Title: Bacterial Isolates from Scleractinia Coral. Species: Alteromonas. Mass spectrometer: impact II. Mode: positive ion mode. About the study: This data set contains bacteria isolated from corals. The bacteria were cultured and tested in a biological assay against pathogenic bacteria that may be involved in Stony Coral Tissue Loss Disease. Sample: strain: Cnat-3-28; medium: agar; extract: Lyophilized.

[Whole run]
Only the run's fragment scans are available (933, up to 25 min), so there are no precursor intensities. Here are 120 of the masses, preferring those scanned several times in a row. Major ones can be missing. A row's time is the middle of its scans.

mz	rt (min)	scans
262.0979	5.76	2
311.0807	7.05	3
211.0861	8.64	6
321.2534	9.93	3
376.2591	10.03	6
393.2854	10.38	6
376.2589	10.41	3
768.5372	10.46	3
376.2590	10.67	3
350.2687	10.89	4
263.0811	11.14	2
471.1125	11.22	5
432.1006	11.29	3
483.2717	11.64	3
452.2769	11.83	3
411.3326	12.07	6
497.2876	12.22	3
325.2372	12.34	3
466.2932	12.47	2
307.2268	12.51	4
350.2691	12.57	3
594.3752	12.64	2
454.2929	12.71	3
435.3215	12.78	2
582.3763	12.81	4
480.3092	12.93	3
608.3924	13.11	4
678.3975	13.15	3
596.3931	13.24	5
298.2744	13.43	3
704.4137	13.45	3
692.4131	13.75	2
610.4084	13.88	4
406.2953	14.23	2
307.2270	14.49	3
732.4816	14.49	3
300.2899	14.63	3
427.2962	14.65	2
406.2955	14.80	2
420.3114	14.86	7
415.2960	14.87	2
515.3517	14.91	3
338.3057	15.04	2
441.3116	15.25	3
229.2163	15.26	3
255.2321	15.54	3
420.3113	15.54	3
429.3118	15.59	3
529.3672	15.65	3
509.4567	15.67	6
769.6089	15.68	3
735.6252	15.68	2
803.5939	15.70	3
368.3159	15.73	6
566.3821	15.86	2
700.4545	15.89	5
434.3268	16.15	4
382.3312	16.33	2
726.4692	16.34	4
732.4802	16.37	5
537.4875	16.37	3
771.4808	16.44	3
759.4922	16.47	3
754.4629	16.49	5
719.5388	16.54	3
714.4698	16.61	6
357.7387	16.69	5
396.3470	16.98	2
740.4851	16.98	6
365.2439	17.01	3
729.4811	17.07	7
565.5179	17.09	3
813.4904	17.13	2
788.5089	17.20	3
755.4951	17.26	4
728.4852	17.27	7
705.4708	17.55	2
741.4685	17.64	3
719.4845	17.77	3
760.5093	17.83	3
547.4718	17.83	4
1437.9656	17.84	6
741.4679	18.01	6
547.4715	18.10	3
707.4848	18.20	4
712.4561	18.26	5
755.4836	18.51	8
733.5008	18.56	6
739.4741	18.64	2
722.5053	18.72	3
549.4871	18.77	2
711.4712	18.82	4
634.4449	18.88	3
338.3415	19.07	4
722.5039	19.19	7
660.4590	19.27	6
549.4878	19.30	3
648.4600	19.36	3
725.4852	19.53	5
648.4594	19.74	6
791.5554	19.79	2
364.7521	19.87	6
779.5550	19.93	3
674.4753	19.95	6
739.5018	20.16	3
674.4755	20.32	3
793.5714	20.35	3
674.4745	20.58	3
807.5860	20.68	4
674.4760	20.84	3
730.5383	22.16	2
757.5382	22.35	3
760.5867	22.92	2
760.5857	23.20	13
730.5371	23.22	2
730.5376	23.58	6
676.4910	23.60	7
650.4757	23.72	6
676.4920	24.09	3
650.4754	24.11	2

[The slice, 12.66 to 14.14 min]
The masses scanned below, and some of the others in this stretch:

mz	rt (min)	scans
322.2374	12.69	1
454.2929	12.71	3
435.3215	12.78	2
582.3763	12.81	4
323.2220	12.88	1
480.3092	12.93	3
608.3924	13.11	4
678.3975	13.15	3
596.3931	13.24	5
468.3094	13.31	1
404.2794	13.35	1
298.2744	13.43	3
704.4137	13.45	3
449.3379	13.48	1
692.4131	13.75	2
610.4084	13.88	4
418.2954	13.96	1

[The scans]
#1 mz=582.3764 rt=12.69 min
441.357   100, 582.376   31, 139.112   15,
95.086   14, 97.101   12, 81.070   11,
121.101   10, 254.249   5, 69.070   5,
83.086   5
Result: Composition C28H57NO9P+; not identified further. Likely class: Glycerophospholipids.
Peak assignments: 69.070 C5H9+ | 81.070 C6H9+ | 83.086 C6H11+ | 95.086 C7H11+ | 97.101 C7H13+ | 139.112 C9H15O+ | 254.249 C16H32NO+ | 441.357 C26H49O5+ | 582.376 C28H57NO9P+ (precursor)

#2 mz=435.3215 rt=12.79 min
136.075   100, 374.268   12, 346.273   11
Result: Ion C25H43N2O4+, likely [M+H]+ of C25H42N2O4; structure open.
Peak assignments: 136.075 C8H10NO+ | 346.273 C22H36NO2+ (loss of C3H7NO2) | 374.268 C23H36NO3+ (loss of C2H7NO)
Candidates for C25H42N2O4 [M+H]+, with the chance of each: CCCCCCCCCCCCCC(=O)NC(Cc1ccc(O)cc1)C(=O)NCCO (in silico): 0.14 | other: 0.86

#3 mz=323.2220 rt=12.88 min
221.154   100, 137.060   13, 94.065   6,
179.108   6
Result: Ion formula probably C19H31O4+.
Peak assignments: 137.060 C8H9O2+ | 221.154 C14H21O2+

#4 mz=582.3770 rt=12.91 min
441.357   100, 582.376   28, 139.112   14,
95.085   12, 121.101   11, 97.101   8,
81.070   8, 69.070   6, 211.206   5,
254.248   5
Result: Composition C28H57NO9P+; not identified further.
Peak assignments: 69.070 C5H9+ | 81.070 C6H9+ | 95.085 C7H11+ | 97.101 C7H13+ | 139.112 C9H15O+ | 211.206 C14H27O+ | 254.248 C16H32NO+ | 441.357 C26H49O5+ | 582.376 C28H57NO9P+ (precursor)

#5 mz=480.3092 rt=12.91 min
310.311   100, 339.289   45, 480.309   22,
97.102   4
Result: Ion formula probably C23H47NO7P+. Likely class: Glycerophospholipids.
Peak assignments: 97.102 C7H13+ | 310.311 C20H40NO+ | 339.289 C21H39O3+ | 480.309 C23H47NO7P+ (precursor)

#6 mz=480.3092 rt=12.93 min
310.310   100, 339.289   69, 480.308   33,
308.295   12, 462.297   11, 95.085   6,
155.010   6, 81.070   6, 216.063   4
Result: Fragments are those of a lysophosphatidylethanolamine. Mass fits LPE 18:1, C23H46NO7P, as [M+H]+.
Peak assignments: 81.070 C6H9+ | 95.085 C7H11+ | 155.010 C3H8O5P+ | 216.063 C5H15NO6P+ | 308.295 C20H38NO+ | 310.310 C20H40NO+ | 339.289 C21H39O3+ | 462.297 C23H45NO6P+ (loss of H2O) | 480.308 C23H47NO7P+ (precursor)

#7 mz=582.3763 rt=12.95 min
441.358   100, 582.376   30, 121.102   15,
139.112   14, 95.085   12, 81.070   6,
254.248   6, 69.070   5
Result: Composition C28H57NO9P+; not identified further.
Peak assignments: 69.070 C5H9+ | 81.070 C6H9+ | 95.085 C7H11+ | 139.112 C9H15O+ | 254.248 C16H32NO+ | 441.358 C26H49O5+ | 582.376 C28H57NO9P+ (precursor)

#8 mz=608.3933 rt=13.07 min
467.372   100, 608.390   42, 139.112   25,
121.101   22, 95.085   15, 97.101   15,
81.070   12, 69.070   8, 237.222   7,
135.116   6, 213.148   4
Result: Composition C30H59NO9P+; not identified further.
Peak assignments: 69.070 C5H9+ | 81.070 C6H9+ | 95.085 C7H11+ | 97.101 C7H13+ | 139.112 C9H15O+ | 213.148 C12H21O3+ | 237.222 C16H29O+ | 467.372 C28H51O5+ | 608.390 C30H59NO9P+ (precursor)

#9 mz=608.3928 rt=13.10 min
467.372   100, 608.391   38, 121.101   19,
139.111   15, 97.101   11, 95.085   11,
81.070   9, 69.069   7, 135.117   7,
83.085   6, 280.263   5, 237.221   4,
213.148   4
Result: Composition C30H59NO9P+; not identified further. Likely class: Glycerophospholipids.
Peak assignments: 69.069 C5H9+ | 81.070 C6H9+ | 83.085 C6H11+ | 95.085 C7H11+ | 97.101 C7H13+ | 139.111 C9H15O+ | 213.148 C12H21O3+ | 237.221 C16H29O+ | 280.263 C18H34NO+ | 467.372 C28H51O5+ | 608.391 C30H59NO9P+ (precursor)

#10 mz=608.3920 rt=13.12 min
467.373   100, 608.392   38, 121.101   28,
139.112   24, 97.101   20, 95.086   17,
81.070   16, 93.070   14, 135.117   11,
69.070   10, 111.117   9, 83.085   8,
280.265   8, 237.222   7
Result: Composition C30H59NO9P+; not identified further.
Peak assignments: 69.070 C5H9+ | 81.070 C6H9+ | 83.085 C6H11+ | 93.070 C7H9+ | 95.086 C7H11+ | 97.101 C7H13+ | 111.117 C8H15+ | 139.112 C9H15O+ | 237.222 C16H29O+ | 280.265 C18H34NO+ | 467.373 C28H51O5+ | 608.392 C30H59NO9P+ (precursor)

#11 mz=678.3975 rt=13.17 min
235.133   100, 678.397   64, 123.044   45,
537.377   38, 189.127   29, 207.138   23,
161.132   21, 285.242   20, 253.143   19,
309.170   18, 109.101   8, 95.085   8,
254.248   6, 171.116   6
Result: Neutral losses: C2H8NO4P to 537.377. Small ions: 171.116 C13H15+, 161.132 C12H17+, 109.101 C8H13+, 95.085 C7H11+.

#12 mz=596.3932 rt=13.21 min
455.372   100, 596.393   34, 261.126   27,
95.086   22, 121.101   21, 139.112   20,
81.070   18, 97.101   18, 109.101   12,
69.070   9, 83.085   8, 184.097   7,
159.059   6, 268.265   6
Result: Neutral losses: C2H8NO4P to 455.372. Small ions: 109.101 C8H13+, 97.101 C7H13+, 95.086 C7H11+, 83.085 C6H11+, 81.070 C6H9+, 69.070 C5H9+. Formula candidates: C29H59NO9P+, score 0.48; C36H54NO6+, score 0.22.

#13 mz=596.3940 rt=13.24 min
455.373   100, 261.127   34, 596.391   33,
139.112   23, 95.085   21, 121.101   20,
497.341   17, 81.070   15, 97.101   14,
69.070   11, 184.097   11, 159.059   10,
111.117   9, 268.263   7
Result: Neutral losses: C2H8NO4P to 455.373. Small ions: 111.117 C8H15+, 97.101 C7H13+, 95.085 C7H11+, 81.070 C6H9+, 69.070 C5H9+. Formula candidates: C36H54NO6+, score 0.47.

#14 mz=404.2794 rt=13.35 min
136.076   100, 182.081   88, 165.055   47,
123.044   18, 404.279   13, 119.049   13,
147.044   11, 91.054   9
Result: Tentatively the lipid FA 15:1 amide of tyrosine (C24H37NO4, [M+H]+).
Peak assignments: 91.054 C7H7+ | 119.049 C8H7O+ | 123.044 C7H7O2+ | 136.076 C8H10NO+ | 147.044 C9H7O2+ | 165.055 C9H9O3+ | 182.081 C9H12NO3+ | 404.279 C24H38NO4+ (precursor)

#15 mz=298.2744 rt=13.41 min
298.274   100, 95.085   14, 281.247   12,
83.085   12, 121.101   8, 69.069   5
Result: Composition C18H36NO2+; not identified further.
Peak assignments: 69.069 C5H9+ | 83.085 C6H11+ | 95.085 C7H11+ | 281.247 C18H33O2+ (loss of NH3) | 298.274 C18H36NO2+ (precursor)

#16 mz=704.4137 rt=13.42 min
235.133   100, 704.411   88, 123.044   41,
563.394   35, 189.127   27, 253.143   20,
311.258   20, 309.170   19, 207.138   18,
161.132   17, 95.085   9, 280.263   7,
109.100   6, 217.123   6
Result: Ion formula probably C35H63NO11P+. Likely class: Glycerophospholipids.
Peak assignments: 95.085 C7H11+ | 109.100 C8H13+ | 123.044 C7H7O2+ | 161.132 C12H17+ | 189.127 C13H17O+ | 207.138 C13H19O2+ | 217.123 C14H17O2+ | 235.133 C14H19O3+ | 253.143 C14H21O4+ | 280.263 C18H34NO+ | 309.170 C17H25O5+ | 311.258 C19H35O3+ | 563.394 C33H55O7+ | 704.411 C35H63NO11P+ (precursor)

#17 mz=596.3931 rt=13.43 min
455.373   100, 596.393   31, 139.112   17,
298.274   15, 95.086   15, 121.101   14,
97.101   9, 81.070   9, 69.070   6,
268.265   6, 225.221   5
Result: Tentatively the lipid PE 24:0;O (C29H58NO9P, [M+H]+). This scan alone may not settle the call.
Peak assignments: 69.070 C5H9+ | 81.070 C6H9+ | 95.086 C7H11+ | 97.101 C7H13+ | 139.112 C9H15O+ | 225.221 C15H29O+ | 268.265 C17H34NO+ | 298.274 C18H36NO2+ | 455.373 C27H51O5+ | 596.393 C29H59NO9P+ (precursor)

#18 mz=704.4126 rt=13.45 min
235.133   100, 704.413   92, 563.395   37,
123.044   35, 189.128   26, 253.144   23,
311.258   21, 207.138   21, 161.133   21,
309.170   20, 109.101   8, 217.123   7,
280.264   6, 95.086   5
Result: Ion formula probably C35H63NO11P+.
Peak assignments: 95.086 C7H11+ | 109.101 C8H13+ | 123.044 C7H7O2+ | 161.133 C12H17+ | 189.128 C13H17O+ | 207.138 C13H19O2+ | 217.123 C14H17O2+ | 235.133 C14H19O3+ | 253.144 C14H21O4+ | 280.264 C18H34NO+ | 309.170 C17H25O5+ | 311.258 C19H35O3+ | 563.395 C33H55O7+ | 704.413 C35H63NO11P+ (precursor)

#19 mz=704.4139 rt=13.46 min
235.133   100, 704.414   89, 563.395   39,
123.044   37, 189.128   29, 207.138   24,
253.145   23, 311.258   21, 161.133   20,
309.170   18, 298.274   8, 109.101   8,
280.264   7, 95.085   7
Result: Tentatively the lipid PE 30:4;O3 (C35H62NO11P, [M+H]+).
Peak assignments: 95.085 C7H11+ | 109.101 C8H13+ | 123.044 C7H7O2+ | 161.133 C12H17+ | 189.128 C13H17O+ | 207.138 C13H19O2+ | 235.133 C14H19O3+ | 280.264 C18H34NO+ | 298.274 C18H36NO2+ | 309.170 C17H25O5+ | 311.258 C19H35O3+ | 563.395 C33H55O7+ | 704.414 C35H63NO11P+ (precursor)

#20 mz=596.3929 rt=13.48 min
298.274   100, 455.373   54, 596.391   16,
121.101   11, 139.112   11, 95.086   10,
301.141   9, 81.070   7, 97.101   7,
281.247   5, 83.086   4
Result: Tentatively the lipid PE 24:0;O (C29H58NO9P, [M+H]+).
Peak assignments: 81.070 C6H9+ | 83.086 C6H11+ | 95.086 C7H11+ | 97.101 C7H13+ | 139.112 C9H15O+ | 281.247 C18H33O2+ | 298.274 C18H36NO2+ | 455.373 C27H51O5+ | 596.391 C29H59NO9P+ (precursor)

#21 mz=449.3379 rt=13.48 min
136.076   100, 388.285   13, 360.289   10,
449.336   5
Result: Composition C26H45N2O4+; not identified further.
Peak assignments: 136.076 C8H10NO+ | 360.289 C23H38NO2+ (loss of C3H7NO2) | 388.285 C24H38NO3+ (loss of C2H7NO) | 449.336 C26H45N2O4+ (precursor)

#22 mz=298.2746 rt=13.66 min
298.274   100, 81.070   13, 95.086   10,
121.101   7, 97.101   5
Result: Composition C18H36NO2+; not identified further.
Peak assignments: 81.070 C6H9+ | 95.086 C7H11+ | 97.101 C7H13+ | 298.274 C18H36NO2+ (precursor)

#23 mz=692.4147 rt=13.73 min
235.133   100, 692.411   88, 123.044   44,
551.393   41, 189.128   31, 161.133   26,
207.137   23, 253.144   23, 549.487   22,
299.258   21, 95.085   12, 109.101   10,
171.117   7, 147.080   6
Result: Neutral losses: C2H8NO4P to 551.393. Small ions: 171.117 C13H15+, 161.133 C12H17+, 109.101 C8H13+, 95.085 C7H11+. Formula candidates: C41H58NO8+, score 0.11.

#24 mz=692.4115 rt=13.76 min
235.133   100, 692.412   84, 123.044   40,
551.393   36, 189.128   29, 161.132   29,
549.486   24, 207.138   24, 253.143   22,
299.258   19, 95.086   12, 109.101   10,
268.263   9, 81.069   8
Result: Neutral losses: C2H8NO4P to 551.393. Small ions: 161.132 C12H17+, 109.101 C8H13+, 95.086 C7H11+, 81.069 C6H9+.

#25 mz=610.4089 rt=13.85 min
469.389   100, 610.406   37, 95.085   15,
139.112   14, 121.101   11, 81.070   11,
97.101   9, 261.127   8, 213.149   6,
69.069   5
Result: Composition C30H61NO9P+; not identified further.
Peak assignments: 69.069 C5H9+ | 81.070 C6H9+ | 95.085 C7H11+ | 97.101 C7H13+ | 139.112 C9H15O+ | 213.149 C12H21O3+ | 261.127 C19H17O+ | 469.389 C28H53O5+ | 610.406 C30H61NO9P+ (precursor)

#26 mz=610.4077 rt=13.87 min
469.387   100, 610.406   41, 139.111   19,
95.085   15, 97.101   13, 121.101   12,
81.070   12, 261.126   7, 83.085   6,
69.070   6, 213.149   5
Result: Composition C30H61NO9P+; not identified further. Likely class: Glycerophospholipids.
Peak assignments: 69.070 C5H9+ | 81.070 C6H9+ | 83.085 C6H11+ | 95.085 C7H11+ | 97.101 C7H13+ | 139.111 C9H15O+ | 213.149 C12H21O3+ | 469.387 C28H53O5+ | 610.406 C30H61NO9P+ (precursor)

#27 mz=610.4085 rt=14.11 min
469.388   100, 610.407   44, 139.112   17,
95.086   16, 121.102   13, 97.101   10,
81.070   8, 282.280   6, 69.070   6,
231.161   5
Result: Composition C30H61NO9P+; not identified further. Likely class: Glycerophospholipids.
Peak assignments: 69.070 C5H9+ | 81.070 C6H9+ | 95.086 C7H11+ | 97.101 C7H13+ | 139.112 C9H15O+ | 282.280 C18H36NO+ | 469.388 C28H53O5+ | 610.407 C30H61NO9P+ (precursor)

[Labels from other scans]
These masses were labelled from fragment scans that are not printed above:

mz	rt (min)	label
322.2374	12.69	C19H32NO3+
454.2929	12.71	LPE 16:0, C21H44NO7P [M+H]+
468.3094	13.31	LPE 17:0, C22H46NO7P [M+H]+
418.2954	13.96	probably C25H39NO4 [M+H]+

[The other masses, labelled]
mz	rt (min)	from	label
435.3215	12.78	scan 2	probably C25H42N2O4 [M+H]+
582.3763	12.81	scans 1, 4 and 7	C28H57NO9P+
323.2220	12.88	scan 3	tentatively C19H31O4+
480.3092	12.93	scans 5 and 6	LPE 18:1, C23H46NO7P [M+H]+
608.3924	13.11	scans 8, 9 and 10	C30H59NO9P+
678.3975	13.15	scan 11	unknown
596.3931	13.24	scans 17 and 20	tentatively PE 24:0;O, C29H58NO9P [M+H]+
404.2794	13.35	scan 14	tentatively FA 15:1 amide of tyrosine, C24H37NO4 [M+H]+
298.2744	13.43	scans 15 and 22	C18H36NO2+
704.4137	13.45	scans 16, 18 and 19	tentatively PE 30:4;O3, C35H62NO11P [M+H]+
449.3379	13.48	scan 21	C26H45N2O4+
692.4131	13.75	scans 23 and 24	unknown
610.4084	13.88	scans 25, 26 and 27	C30H61NO9P+